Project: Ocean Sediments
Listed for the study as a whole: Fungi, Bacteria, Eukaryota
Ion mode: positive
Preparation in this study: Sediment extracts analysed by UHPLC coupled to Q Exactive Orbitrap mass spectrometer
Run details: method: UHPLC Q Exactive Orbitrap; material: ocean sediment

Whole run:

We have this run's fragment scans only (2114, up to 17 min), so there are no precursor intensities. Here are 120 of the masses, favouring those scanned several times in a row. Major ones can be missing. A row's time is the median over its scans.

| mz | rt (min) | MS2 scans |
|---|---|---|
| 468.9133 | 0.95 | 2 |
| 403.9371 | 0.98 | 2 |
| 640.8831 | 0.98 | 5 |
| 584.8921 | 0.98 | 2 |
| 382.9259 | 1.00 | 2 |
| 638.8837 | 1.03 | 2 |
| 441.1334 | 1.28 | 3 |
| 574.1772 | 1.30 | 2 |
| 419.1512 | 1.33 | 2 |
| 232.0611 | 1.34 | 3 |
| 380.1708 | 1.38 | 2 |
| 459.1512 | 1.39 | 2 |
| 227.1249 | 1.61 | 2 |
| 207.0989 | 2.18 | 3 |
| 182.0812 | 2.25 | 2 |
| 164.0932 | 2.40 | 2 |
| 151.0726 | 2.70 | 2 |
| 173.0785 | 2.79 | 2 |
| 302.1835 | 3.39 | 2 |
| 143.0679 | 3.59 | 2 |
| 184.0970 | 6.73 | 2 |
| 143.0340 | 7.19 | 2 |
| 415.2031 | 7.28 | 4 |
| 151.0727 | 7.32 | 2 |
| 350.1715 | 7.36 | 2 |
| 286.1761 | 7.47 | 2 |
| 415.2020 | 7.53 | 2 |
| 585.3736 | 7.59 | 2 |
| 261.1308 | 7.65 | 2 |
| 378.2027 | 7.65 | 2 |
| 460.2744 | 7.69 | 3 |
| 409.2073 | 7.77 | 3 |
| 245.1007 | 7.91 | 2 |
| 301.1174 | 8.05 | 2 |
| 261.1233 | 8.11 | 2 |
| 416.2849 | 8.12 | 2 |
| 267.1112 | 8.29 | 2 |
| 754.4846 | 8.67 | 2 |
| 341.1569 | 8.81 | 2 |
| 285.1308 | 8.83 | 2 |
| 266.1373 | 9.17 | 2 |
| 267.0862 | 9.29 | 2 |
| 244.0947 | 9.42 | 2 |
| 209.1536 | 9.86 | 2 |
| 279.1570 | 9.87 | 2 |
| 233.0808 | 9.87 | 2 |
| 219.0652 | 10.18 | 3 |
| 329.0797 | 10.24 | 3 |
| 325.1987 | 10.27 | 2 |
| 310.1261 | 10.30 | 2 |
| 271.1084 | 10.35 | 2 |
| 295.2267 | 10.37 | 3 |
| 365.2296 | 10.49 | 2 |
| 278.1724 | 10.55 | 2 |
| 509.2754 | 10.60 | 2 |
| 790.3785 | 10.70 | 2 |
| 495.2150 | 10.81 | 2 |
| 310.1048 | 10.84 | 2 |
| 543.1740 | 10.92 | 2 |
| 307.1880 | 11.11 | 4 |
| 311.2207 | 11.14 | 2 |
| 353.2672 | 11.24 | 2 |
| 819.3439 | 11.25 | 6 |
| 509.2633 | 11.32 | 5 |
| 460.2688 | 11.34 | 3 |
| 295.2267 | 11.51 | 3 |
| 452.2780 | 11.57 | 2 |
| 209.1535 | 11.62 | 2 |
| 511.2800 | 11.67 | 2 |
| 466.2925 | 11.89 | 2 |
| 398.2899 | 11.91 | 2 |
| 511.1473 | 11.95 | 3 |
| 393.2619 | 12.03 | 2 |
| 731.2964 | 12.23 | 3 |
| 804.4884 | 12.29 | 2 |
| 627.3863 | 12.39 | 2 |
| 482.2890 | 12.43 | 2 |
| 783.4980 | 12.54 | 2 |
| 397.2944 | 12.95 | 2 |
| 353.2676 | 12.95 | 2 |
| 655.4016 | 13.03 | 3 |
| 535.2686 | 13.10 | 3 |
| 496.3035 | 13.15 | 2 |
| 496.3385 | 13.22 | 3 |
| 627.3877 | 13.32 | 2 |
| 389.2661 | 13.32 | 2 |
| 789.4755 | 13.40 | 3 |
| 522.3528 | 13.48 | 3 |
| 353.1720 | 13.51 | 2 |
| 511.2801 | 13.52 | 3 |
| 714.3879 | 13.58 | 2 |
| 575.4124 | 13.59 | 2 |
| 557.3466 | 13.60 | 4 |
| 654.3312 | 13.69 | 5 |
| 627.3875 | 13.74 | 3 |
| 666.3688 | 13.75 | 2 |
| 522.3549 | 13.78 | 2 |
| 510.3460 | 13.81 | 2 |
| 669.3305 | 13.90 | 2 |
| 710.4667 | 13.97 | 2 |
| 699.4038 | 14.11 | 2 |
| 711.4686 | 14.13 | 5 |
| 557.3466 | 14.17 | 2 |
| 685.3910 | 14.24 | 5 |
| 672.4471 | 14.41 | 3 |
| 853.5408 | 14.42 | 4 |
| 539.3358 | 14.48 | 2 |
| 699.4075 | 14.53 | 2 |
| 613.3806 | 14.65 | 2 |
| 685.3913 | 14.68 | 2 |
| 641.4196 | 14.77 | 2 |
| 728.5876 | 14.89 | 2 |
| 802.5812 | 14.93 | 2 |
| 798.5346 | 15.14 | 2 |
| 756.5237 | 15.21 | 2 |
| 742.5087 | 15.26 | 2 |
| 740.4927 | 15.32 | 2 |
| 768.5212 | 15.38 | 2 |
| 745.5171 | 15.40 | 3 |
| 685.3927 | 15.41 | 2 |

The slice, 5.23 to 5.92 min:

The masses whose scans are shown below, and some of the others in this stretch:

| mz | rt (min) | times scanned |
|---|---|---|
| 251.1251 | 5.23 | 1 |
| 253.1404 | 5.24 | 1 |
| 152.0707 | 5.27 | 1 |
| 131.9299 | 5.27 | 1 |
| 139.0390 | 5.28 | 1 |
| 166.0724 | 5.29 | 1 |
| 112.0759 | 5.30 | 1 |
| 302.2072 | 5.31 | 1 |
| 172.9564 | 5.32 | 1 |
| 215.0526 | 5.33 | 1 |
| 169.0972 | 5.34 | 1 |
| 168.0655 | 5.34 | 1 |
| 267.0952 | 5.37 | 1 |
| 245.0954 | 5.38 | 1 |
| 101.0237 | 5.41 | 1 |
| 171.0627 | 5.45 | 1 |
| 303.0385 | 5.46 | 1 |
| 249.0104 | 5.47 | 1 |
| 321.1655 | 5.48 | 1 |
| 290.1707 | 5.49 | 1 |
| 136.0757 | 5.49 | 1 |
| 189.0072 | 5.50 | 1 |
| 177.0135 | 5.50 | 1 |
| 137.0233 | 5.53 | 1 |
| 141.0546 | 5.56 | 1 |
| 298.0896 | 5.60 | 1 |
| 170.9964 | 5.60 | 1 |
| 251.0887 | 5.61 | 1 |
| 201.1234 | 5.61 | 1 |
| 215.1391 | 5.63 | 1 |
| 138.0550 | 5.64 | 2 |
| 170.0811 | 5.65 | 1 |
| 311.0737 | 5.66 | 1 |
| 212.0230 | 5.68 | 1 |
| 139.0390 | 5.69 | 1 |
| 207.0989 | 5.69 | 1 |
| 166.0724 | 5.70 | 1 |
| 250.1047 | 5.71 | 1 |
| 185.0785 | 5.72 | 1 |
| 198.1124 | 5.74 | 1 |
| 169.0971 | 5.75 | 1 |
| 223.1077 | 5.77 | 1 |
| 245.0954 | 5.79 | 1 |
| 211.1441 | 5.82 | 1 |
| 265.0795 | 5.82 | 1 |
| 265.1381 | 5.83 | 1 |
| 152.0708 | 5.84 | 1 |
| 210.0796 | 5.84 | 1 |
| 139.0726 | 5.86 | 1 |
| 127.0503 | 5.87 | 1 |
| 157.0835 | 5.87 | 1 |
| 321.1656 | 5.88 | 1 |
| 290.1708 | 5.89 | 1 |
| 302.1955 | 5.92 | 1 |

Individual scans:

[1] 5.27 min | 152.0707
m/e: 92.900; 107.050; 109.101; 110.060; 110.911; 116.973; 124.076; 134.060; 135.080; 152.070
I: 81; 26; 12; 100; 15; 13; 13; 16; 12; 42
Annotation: The ion is C8H10NO2+.

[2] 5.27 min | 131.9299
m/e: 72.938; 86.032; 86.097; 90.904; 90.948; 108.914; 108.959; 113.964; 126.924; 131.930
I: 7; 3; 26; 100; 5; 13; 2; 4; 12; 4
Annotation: Likely inorganic or metal-containing ion.

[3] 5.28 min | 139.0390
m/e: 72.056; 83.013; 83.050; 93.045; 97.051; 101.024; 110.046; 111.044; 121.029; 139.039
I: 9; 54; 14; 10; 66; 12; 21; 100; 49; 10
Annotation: The ion is C7H7O3+.
Peak assignments: 139.039 = C7H7O3+ (precursor); 121.029 = C7H5O2+ (H2O lost); 111.044 = C6H7O2+ (CO lost); 101.024 = C4H5O3+ (C3H2 lost); 83.050 = C5H7O+ (C2O2 lost); 83.013 = C4H3O2+ (C3H4O lost)

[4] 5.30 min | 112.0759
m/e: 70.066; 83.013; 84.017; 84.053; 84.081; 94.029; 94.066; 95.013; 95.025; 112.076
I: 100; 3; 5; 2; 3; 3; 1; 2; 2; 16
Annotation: The ion is C6H10NO+.
Peak assignments: 112.076 = C6H10NO+ (precursor); 70.066 = C4H8N+ (C2H2O lost)

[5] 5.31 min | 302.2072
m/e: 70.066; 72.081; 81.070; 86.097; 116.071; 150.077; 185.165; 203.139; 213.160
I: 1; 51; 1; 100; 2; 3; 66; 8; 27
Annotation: [M+H]+ of C14H27N3O4; a weak lead is Ile-Val-Ala, CCC(C)C(N)C(=O)NC(C(=O)NC(C)C(=O)O)C(C)C or something close to it.
Ranked candidates for C14H27N3O4 [M+H]+: Ile-Val-Ala, CCC(C)C(N)C(=O)NC(C(=O)NC(C)C(=O)O)C(C)C: 24%; Val-Ile-Ala, CCC(C)C(NC(=O)C(N)C(C)C)C(=O)NC(C)C(=O)O: 4%; Leu-Val-Ala, CC(C)CC(N)C(=O)NC(C(=O)NC(C)C(=O)O)C(C)C: 3%; other: 69%
Peak assignments: 213.160 = C11H21N2O2+ (C3H7NO2 lost); 203.139 = C9H19N2O3+ (C5H9NO lost); 185.165 = C10H21N2O+; 86.097 = C5H12N+; 72.081 = C4H10N+

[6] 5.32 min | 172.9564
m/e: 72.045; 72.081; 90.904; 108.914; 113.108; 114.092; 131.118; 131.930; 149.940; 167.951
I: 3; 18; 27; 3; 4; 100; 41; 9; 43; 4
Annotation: Probably not a sample metabolite as such: iron adduct ion, FeC4H6N2Cl+.

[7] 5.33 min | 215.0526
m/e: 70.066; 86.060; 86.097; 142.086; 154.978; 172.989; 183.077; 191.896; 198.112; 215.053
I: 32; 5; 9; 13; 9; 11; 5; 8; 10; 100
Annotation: Unknown.

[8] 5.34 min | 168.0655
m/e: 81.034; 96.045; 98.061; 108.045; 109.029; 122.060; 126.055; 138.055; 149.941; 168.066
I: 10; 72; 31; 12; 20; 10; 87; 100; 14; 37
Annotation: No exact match. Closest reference: N-acetylglucosamine, CC(=O)NC1C(O)OC(CO)C(O)C1O ([M+H-2H2O]+ 186.0761), shifted by -18.0106 (-H2O). That gives C8H10NO3+. The formula is firmer than the structure.
Peak assignments: 168.066 = C8H10NO3+ (precursor); 138.055 = C7H8NO2+ (CH2O lost); 126.055 = C6H8NO2+ (C2H2O lost); 109.029 = C6H5O2+ (C2H5NO lost); 108.045 = C6H6NO+ (C2H4O2 lost); 98.061 = C5H8NO+ (C3H2O2 lost); 96.045 = C5H6NO+ (C3H4O2 lost); 81.034 = C5H5O+ (C3H5NO2 lost)

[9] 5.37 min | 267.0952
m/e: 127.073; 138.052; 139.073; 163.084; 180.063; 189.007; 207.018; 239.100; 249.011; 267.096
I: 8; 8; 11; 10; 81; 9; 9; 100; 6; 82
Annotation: Ion C10H16N2NaO5+, likely [M+Na]+ of C10H16N2O5; structure open. Class: Carboxylic acids and derivatives. This ion alone may not settle the call.
Peak assignments: 267.096 = C10H16N2NaO5+ (precursor); 239.100 = C9H16N2NaO4+ (CO lost); 180.063 = C7H11NNaO3+ (C3H5NO2 lost); 163.084 = C7H12N2NaO+; 139.073 = C6H12NaO2+; 138.052 = C5H9NNaO2+; 127.073 = C5H12NaO2+

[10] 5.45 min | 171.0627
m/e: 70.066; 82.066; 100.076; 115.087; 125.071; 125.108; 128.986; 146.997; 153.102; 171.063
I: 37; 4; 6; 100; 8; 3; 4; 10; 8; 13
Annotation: Low-mass fragments fit 125.071 C6H9N2O+.

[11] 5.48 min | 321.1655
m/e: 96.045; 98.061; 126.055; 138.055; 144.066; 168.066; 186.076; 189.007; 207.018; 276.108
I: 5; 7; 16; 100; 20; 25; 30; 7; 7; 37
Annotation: The ion is C13H25N2O7+.
Peak assignments: 276.108 = C11H18NO7+ (C2H7N lost); 186.076 = C8H12NO4+; 168.066 = C8H10NO3+; 144.066 = C6H10NO3+; 138.055 = C7H8NO2+; 126.055 = C6H8NO2+; 98.061 = C5H8NO+; 96.045 = C5H6NO+

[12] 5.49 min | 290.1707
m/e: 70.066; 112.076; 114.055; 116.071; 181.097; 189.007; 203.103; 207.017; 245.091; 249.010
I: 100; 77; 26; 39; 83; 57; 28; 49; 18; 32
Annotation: Tentative composition C12H24N3O5+. This scan alone may not settle the call.
Peak assignments: 203.103 = C8H15N2O4+ (C4H9NO lost); 181.097 = C9H13N2O2+; 116.071 = C5H10NO2+; 114.055 = C5H8NO2+; 112.076 = C6H10NO+; 70.066 = C4H8N+

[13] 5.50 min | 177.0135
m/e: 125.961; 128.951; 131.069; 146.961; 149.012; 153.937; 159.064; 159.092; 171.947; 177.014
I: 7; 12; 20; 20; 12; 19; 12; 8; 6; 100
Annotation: Unknown.

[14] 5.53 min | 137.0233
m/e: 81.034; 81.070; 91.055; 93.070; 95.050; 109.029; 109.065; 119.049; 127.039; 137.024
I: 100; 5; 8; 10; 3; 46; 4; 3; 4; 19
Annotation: The ion is C7H5O3+.
Peak assignments: 137.024 = C7H5O3+ (precursor); 109.029 = C6H5O2+ (CO lost); 81.034 = C5H5O+ (C2O2 lost)

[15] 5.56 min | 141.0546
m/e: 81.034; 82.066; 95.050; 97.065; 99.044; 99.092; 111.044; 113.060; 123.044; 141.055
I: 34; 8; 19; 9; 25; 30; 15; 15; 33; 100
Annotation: Precursor loses H2O to 123.044, C2H2O to 99.044, CH2O2 to 95.050, C2H4O2 to 81.034. Low-mass fragments fit 123.044 C7H7O2+, 113.060 C6H9O2+, 111.044 C6H7O2+, 99.044 C5H7O2+, 97.065 C6H9O+, 95.050 C6H7O+, 81.034 C5H5O+.

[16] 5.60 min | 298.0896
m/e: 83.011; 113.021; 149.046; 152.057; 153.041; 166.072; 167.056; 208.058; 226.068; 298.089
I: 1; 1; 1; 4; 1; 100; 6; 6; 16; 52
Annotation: The ion is C11H17NNaO7+. This ion alone may not settle the call.
Peak assignments: 298.089 = C11H17NNaO7+ (precursor); 226.068 = C8H13NNaO5+ (C3H4O2 lost); 208.058 = C8H11NNaO4+ (C3H6O3 lost); 167.056 = C5H11O6+; 166.072 = C5H12NO5+

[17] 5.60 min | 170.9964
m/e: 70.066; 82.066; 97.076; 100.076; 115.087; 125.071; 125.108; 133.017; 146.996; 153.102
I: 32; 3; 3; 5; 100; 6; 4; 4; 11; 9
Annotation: Not annotated.

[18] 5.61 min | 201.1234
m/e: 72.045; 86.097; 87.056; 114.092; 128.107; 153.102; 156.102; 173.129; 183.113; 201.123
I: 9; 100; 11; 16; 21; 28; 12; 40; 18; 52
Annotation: The ion is C9H17N2O3+.
Peak assignments: 201.123 = C9H17N2O3+ (precursor); 183.113 = C9H15N2O2+ (H2O lost); 173.129 = C8H17N2O2+ (CO lost); 156.102 = C8H14NO2+ (CH3NO lost); 153.102 = C8H13N2O+ (CH4O2 lost); 128.107 = C7H14NO+ (C2H3NO2 lost); 114.092 = C6H12NO+ (C3H5NO2 lost); 87.056 = C3H7N2O+; 86.097 = C5H12N+; 72.045 = C3H6NO+

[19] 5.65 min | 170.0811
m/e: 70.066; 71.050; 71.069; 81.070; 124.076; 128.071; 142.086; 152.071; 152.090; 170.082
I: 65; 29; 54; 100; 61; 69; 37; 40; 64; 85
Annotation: The ion is C8H12NO3+.
Peak assignments: 170.082 = C8H12NO3+ (precursor); 152.071 = C8H10NO2+ (H2O lost); 142.086 = C7H12NO2+ (CO lost); 128.071 = C6H10NO2+ (C2H2O lost); 124.076 = C7H10NO+ (CH2O2 lost); 81.070 = C6H9+ (C2H3NO3 lost); 71.050 = C4H7O+ (C4H5NO2 lost); 70.066 = C4H8N+

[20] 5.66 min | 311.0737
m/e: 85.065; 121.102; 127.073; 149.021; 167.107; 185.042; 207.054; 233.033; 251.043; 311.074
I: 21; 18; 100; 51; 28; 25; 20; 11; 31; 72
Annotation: Ion C12H16NaO8+, likely [M+Na]+ of C12H16O8; structure open.
Peak assignments: 311.074 = C12H16NaO8+ (precursor); 185.042 = C6H10NaO5+; 149.021 = C6H6NaO3+; 127.073 = C5H12NaO2+; 121.102 = C9H13+; 85.065 = C5H9O+

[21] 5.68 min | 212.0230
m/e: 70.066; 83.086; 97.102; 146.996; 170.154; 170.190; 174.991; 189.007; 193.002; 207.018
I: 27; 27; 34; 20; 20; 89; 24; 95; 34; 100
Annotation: Low-mass fragments fit 70.066 C4H8N+.

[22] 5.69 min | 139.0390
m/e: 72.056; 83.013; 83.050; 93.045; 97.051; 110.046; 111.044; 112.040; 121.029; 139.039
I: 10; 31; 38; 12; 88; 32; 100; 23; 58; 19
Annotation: The ion is C7H7O3+.
Peak assignments: 139.039 = C7H7O3+ (precursor); 121.029 = C7H5O2+ (H2O lost); 111.044 = C6H7O2+ (CO lost); 83.050 = C5H7O+ (C2O2 lost); 83.013 = C4H3O2+ (C3H4O lost)

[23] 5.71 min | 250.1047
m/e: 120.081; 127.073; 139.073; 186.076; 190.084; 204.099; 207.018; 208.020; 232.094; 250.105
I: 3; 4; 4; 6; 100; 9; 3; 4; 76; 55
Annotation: Precursor loses H2O to 232.094, C2H4O2 to 190.084.

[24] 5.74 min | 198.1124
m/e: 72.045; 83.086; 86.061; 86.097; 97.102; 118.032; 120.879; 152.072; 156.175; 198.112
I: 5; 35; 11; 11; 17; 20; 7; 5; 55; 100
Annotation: Tentative composition C10H16NO3+.

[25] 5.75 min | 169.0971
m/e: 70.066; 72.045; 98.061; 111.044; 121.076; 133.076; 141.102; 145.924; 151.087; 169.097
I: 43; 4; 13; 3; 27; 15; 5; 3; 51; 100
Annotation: Ion C8H13N2O2+, likely [M+H]+ of C8H12N2O2; structure open.
Ranked candidates for C8H12N2O2 [M+H]+: 2-[5-(2-hydroxyethyl)pyrazin-2-yl]ethanol, OCCc1cnc(CCO)cn1: 23%; 2-[6-(2-hydroxyethyl)pyrazin-2-yl]ethanol, OCCc1cncc(CCO)n1: 15%; 2-[3-(2-hydroxyethyl)pyrazin-2-yl]ethanol, OCCc1nccnc1CCO: 4%; other: 58%
Peak assignments: 169.097 = C8H13N2O2+ (precursor); 151.087 = C8H11N2O+ (H2O lost); 141.102 = C7H13N2O+ (CO lost); 133.076 = C8H9N2+ (2 H2O lost); 121.076 = C7H9N2+ (CH4O2 lost); 111.044 = C6H7O2+ (C2H6N2 lost); 98.061 = C5H8NO+ (C3H5NO lost); 72.045 = C3H6NO+ (C5H7NO lost); 70.066 = C4H8N+ (C4H5NO2 lost)

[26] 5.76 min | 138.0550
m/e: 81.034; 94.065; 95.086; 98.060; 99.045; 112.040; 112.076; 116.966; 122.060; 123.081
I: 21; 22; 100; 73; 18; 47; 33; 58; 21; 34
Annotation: Tentative composition C7H8NO2+. Much of the strong signal is not assigned to this ion.

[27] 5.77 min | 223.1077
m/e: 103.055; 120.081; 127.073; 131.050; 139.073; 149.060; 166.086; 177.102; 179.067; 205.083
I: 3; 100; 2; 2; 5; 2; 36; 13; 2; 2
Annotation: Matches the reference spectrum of Glycyl-L-phenylalanine. Formula C11H14N2O3, ion [M+H]+, structure NCC(=O)NC(Cc1ccccc1)C(=O)O.
Peak assignments: 177.102 = C10H13N2O+ (CH2O2 lost); 166.086 = C9H12NO2+ (*NC(Cc1ccccc1)C(=O)O); 149.060 = C9H9O2+ (*C(Cc1ccccc1)C(=O)O); 131.050 = C9H7O+ (C2H8N2O2 lost); 120.081 = C8H10N+ phenylalanine immonium; 103.055 = C8H7+

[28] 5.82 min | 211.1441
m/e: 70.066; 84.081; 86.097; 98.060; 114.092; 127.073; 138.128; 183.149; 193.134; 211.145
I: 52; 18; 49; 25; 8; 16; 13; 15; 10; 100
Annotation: [M+H]+ of C11H18N2O2. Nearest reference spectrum Cyclo(proline-leucine), CC(C)CC1NC(=O)C2CCCN2C1=O; the fit is partial, so an isomer is as likely.
Peak assignments: 211.145 = C11H19N2O2+ (precursor); 183.149 = C10H19N2O+ (CO lost); 138.128 = C9H16N+ (C2H3NO2 lost); 114.092 = C6H12NO+ (C5H7NO lost); 98.060 = C5H8NO+; 86.097 = C5H12N+; 70.066 = C4H8N+

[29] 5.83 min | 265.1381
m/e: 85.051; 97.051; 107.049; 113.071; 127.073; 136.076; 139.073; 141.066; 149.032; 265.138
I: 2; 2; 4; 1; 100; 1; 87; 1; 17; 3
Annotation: [M+H]+ of C7H12N12; a weak lead is Nc1nc(N)nc(NCNc2nc(N)nc(N)n2)n1 or something close to it.
Ranked candidates for C7H12N12 [M+H]+: Nc1nc(N)nc(NCNc2nc(N)nc(N)n2)n1: 42%; other: 58%

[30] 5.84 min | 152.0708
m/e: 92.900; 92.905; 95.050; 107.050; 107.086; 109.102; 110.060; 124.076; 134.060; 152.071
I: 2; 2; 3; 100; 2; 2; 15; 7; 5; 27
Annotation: The ion is C8H10NO2+.
Peak assignments: 152.071 = C8H10NO2+ (precursor); 134.060 = C8H8NO+ (H2O lost); 124.076 = C7H10NO+ (CO lost); 110.060 = C6H8NO+ (C2H2O lost); 107.050 = C7H7O+ (CH3NO lost)

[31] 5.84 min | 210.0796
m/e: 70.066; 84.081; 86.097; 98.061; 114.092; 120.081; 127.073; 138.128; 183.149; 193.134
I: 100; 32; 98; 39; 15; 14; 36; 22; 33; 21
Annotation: Tentative composition C7H16NO4S+.
Ranked candidates for C7H15NO4S [M+H]+: 3[N-Morpholino]propane sulfonic acid, O=S(=O)(O)CCCN1CCOCC1: 17%; other: 83%
Peak assignments: 114.092 = C6H12NO+ (CH4O3S lost); 98.061 = C5H8NO+; 86.097 = C5H12N+; 84.081 = C5H10N+; 70.066 = C4H8N+

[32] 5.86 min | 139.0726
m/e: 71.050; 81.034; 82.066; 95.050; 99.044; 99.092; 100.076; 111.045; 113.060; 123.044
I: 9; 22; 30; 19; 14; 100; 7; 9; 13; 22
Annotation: Tentative composition C4H7N6+. May be an in-source fragment. Much of the strong signal is not assigned to this ion.

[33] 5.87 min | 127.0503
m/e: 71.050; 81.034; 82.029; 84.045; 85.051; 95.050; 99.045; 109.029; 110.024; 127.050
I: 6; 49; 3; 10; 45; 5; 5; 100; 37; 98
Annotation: The ion is C5H7N2O2+.

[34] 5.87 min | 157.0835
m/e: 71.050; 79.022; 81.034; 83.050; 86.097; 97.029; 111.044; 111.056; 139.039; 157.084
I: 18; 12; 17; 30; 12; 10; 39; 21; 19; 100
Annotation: Low-mass fragments fit 111.056 C5H7N2O+, 111.044 C6H7O2+, 97.029 C5H5O2+, 83.050 C5H7O+, 81.034 C5H5O+.

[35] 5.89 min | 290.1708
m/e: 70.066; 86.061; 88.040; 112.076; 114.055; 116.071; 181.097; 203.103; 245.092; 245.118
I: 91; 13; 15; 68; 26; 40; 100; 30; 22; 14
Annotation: Tentative composition C12H24N3O5+.
Peak assignments: 203.103 = C8H15N2O4+ (C4H9NO lost); 181.097 = C9H13N2O2+; 116.071 = C5H10NO2+; 114.055 = C5H8NO2+; 112.076 = C6H10NO+; 88.040 = C3H6NO2+; 86.061 = C4H8NO+; 70.066 = C4H8N+

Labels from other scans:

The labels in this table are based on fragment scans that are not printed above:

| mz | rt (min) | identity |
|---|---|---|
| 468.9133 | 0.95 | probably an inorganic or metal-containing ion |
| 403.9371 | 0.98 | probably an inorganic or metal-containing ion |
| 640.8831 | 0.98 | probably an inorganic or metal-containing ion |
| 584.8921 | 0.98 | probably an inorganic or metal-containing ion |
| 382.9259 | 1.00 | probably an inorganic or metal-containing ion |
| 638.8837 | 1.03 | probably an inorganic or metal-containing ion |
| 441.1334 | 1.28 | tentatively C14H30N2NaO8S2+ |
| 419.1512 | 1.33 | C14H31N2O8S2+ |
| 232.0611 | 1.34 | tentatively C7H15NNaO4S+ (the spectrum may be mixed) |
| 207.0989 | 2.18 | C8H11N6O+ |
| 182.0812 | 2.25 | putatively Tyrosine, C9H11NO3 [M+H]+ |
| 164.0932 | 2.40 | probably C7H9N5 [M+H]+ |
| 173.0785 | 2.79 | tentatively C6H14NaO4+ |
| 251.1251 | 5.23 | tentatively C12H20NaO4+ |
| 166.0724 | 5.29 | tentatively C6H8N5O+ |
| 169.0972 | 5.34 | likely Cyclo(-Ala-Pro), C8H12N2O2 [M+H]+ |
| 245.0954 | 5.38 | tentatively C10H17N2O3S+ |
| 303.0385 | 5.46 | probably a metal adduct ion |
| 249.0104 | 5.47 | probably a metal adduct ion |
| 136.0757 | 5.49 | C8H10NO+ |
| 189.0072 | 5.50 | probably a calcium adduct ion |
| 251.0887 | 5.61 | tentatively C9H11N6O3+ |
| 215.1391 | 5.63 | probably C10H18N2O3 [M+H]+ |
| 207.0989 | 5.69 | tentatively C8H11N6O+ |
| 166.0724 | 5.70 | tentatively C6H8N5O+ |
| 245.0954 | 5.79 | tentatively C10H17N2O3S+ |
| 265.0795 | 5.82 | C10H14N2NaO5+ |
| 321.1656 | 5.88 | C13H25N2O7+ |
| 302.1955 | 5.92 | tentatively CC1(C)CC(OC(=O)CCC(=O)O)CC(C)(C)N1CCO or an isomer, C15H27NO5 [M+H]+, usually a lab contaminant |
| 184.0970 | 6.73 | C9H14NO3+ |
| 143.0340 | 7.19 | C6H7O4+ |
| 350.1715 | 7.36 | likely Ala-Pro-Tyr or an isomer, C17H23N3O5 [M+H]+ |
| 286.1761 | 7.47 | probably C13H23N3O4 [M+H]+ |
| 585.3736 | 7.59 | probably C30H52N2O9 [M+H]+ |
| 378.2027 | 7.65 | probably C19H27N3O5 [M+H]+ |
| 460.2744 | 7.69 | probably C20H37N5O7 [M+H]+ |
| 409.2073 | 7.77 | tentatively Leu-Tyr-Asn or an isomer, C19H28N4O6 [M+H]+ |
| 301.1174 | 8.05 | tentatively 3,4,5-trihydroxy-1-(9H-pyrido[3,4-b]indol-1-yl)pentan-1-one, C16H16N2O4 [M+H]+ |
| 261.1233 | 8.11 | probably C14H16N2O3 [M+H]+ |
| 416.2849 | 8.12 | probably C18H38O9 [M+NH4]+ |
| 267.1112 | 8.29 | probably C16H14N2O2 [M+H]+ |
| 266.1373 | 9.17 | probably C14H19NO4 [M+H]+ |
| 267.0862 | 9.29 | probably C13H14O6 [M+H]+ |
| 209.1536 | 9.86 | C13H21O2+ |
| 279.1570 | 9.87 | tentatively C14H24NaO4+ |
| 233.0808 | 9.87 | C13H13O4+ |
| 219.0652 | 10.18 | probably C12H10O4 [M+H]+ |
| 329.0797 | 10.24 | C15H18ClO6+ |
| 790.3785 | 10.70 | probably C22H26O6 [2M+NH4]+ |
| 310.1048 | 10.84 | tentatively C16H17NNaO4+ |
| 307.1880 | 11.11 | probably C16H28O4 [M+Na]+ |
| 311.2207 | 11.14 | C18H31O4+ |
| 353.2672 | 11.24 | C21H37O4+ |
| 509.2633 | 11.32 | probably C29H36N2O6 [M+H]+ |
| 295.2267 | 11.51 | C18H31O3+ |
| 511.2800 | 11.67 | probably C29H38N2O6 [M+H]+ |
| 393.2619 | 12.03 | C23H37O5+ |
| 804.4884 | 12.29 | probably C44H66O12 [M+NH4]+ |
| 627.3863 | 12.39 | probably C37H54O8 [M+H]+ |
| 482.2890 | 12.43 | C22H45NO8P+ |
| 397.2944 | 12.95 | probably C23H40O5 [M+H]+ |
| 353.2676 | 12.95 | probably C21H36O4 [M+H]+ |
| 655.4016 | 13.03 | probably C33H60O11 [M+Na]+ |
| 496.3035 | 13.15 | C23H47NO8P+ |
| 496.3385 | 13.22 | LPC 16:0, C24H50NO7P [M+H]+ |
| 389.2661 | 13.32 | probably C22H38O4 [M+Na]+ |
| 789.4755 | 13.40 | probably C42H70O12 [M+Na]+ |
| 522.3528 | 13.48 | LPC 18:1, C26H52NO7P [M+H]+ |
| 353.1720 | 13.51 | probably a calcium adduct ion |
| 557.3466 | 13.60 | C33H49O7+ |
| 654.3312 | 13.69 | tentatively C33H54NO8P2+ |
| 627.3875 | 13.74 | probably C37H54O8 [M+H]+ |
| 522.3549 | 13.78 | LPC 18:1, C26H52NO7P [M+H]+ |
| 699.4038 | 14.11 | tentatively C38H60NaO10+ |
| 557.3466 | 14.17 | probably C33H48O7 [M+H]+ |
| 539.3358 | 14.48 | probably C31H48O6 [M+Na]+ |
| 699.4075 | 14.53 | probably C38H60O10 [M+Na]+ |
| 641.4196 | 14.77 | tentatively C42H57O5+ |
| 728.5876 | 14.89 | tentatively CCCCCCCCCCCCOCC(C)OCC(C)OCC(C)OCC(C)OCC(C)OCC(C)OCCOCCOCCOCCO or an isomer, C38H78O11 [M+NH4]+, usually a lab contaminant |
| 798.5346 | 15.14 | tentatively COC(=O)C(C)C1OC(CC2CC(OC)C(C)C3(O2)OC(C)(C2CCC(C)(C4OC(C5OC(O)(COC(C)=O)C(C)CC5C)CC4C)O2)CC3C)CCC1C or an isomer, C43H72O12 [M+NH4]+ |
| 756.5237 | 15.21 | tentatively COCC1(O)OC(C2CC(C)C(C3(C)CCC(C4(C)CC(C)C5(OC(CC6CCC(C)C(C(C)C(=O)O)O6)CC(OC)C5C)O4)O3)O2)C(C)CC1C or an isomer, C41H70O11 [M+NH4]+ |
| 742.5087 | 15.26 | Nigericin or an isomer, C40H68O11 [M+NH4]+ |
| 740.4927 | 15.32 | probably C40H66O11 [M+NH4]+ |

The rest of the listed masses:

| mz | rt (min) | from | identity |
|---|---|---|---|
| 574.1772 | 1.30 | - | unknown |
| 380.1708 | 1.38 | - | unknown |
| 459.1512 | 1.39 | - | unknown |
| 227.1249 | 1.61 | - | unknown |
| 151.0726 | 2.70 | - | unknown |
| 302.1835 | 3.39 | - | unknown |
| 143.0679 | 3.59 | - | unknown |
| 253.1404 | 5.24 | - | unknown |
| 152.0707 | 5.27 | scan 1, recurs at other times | probably C8H10NO2+ (perhaps background, or a peak's tail) |
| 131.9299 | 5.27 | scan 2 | probably an inorganic or metal-containing ion |
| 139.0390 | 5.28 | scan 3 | C7H7O3+ |
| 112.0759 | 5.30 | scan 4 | C6H10NO+ |
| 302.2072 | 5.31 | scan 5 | tentatively Ile-Val-Ala or an isomer, C14H27N3O4 [M+H]+ |
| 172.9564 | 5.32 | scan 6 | probably an iron adduct ion |
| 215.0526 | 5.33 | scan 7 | unknown |
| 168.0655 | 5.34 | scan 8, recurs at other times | C8H10NO3+ (perhaps background, or a peak's tail) |
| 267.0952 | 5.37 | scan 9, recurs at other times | probably C10H16N2O5 [M+Na]+ (perhaps background, or a peak's tail) |
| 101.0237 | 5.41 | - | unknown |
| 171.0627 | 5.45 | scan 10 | unknown |
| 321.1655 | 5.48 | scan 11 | C13H25N2O7+ |
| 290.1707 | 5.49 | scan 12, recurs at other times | tentatively C12H24N3O5+ (perhaps background, or a peak's tail) |
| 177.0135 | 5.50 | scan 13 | unknown |
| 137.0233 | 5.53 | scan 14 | C7H5O3+ |
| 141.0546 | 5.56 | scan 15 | unknown |
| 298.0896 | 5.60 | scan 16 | probably C11H17NNaO7+ |
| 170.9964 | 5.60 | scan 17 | unknown |
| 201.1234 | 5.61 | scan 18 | C9H17N2O3+ |
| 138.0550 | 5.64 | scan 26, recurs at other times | tentatively C7H8NO2+ (the spectrum may be mixed) (perhaps background, or a peak's tail) |
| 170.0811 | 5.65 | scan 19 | C8H12NO3+ |
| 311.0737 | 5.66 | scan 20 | probably C12H16O8 [M+Na]+ |
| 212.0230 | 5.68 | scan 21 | unknown |
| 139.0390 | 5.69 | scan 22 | C7H7O3+ |
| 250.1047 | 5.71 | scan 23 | unknown |
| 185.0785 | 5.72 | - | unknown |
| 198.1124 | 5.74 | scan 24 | tentatively C10H16NO3+ |
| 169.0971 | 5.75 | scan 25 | probably C8H12N2O2 [M+H]+ |
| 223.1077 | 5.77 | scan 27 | putatively Glycyl-L-phenylalanine, C11H14N2O3 [M+H]+ |
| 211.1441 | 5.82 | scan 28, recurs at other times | tentatively Cyclo(proline-leucine) or an isomer, C11H18N2O2 [M+H]+ (perhaps background, or a peak's tail) |
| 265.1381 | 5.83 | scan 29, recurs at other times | tentatively Nc1nc(N)nc(NCNc2nc(N)nc(N)n2)n1 or an isomer, C7H12N12 [M+H]+, usually a lab contaminant (perhaps background, or a peak's tail) |
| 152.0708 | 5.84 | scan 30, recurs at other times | C8H10NO2+ (perhaps background, or a peak's tail) |
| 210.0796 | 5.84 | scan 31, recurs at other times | tentatively C7H16NO4S+ (perhaps background, or a peak's tail) |
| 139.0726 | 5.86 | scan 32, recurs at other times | tentatively C4H7N6+ (the spectrum may be mixed) (perhaps background, or a peak's tail) |
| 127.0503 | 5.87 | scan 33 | probably C5H7N2O2+ |
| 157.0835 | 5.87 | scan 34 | unknown |
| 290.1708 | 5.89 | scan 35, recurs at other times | tentatively C12H24N3O5+ (perhaps background, or a peak's tail) |
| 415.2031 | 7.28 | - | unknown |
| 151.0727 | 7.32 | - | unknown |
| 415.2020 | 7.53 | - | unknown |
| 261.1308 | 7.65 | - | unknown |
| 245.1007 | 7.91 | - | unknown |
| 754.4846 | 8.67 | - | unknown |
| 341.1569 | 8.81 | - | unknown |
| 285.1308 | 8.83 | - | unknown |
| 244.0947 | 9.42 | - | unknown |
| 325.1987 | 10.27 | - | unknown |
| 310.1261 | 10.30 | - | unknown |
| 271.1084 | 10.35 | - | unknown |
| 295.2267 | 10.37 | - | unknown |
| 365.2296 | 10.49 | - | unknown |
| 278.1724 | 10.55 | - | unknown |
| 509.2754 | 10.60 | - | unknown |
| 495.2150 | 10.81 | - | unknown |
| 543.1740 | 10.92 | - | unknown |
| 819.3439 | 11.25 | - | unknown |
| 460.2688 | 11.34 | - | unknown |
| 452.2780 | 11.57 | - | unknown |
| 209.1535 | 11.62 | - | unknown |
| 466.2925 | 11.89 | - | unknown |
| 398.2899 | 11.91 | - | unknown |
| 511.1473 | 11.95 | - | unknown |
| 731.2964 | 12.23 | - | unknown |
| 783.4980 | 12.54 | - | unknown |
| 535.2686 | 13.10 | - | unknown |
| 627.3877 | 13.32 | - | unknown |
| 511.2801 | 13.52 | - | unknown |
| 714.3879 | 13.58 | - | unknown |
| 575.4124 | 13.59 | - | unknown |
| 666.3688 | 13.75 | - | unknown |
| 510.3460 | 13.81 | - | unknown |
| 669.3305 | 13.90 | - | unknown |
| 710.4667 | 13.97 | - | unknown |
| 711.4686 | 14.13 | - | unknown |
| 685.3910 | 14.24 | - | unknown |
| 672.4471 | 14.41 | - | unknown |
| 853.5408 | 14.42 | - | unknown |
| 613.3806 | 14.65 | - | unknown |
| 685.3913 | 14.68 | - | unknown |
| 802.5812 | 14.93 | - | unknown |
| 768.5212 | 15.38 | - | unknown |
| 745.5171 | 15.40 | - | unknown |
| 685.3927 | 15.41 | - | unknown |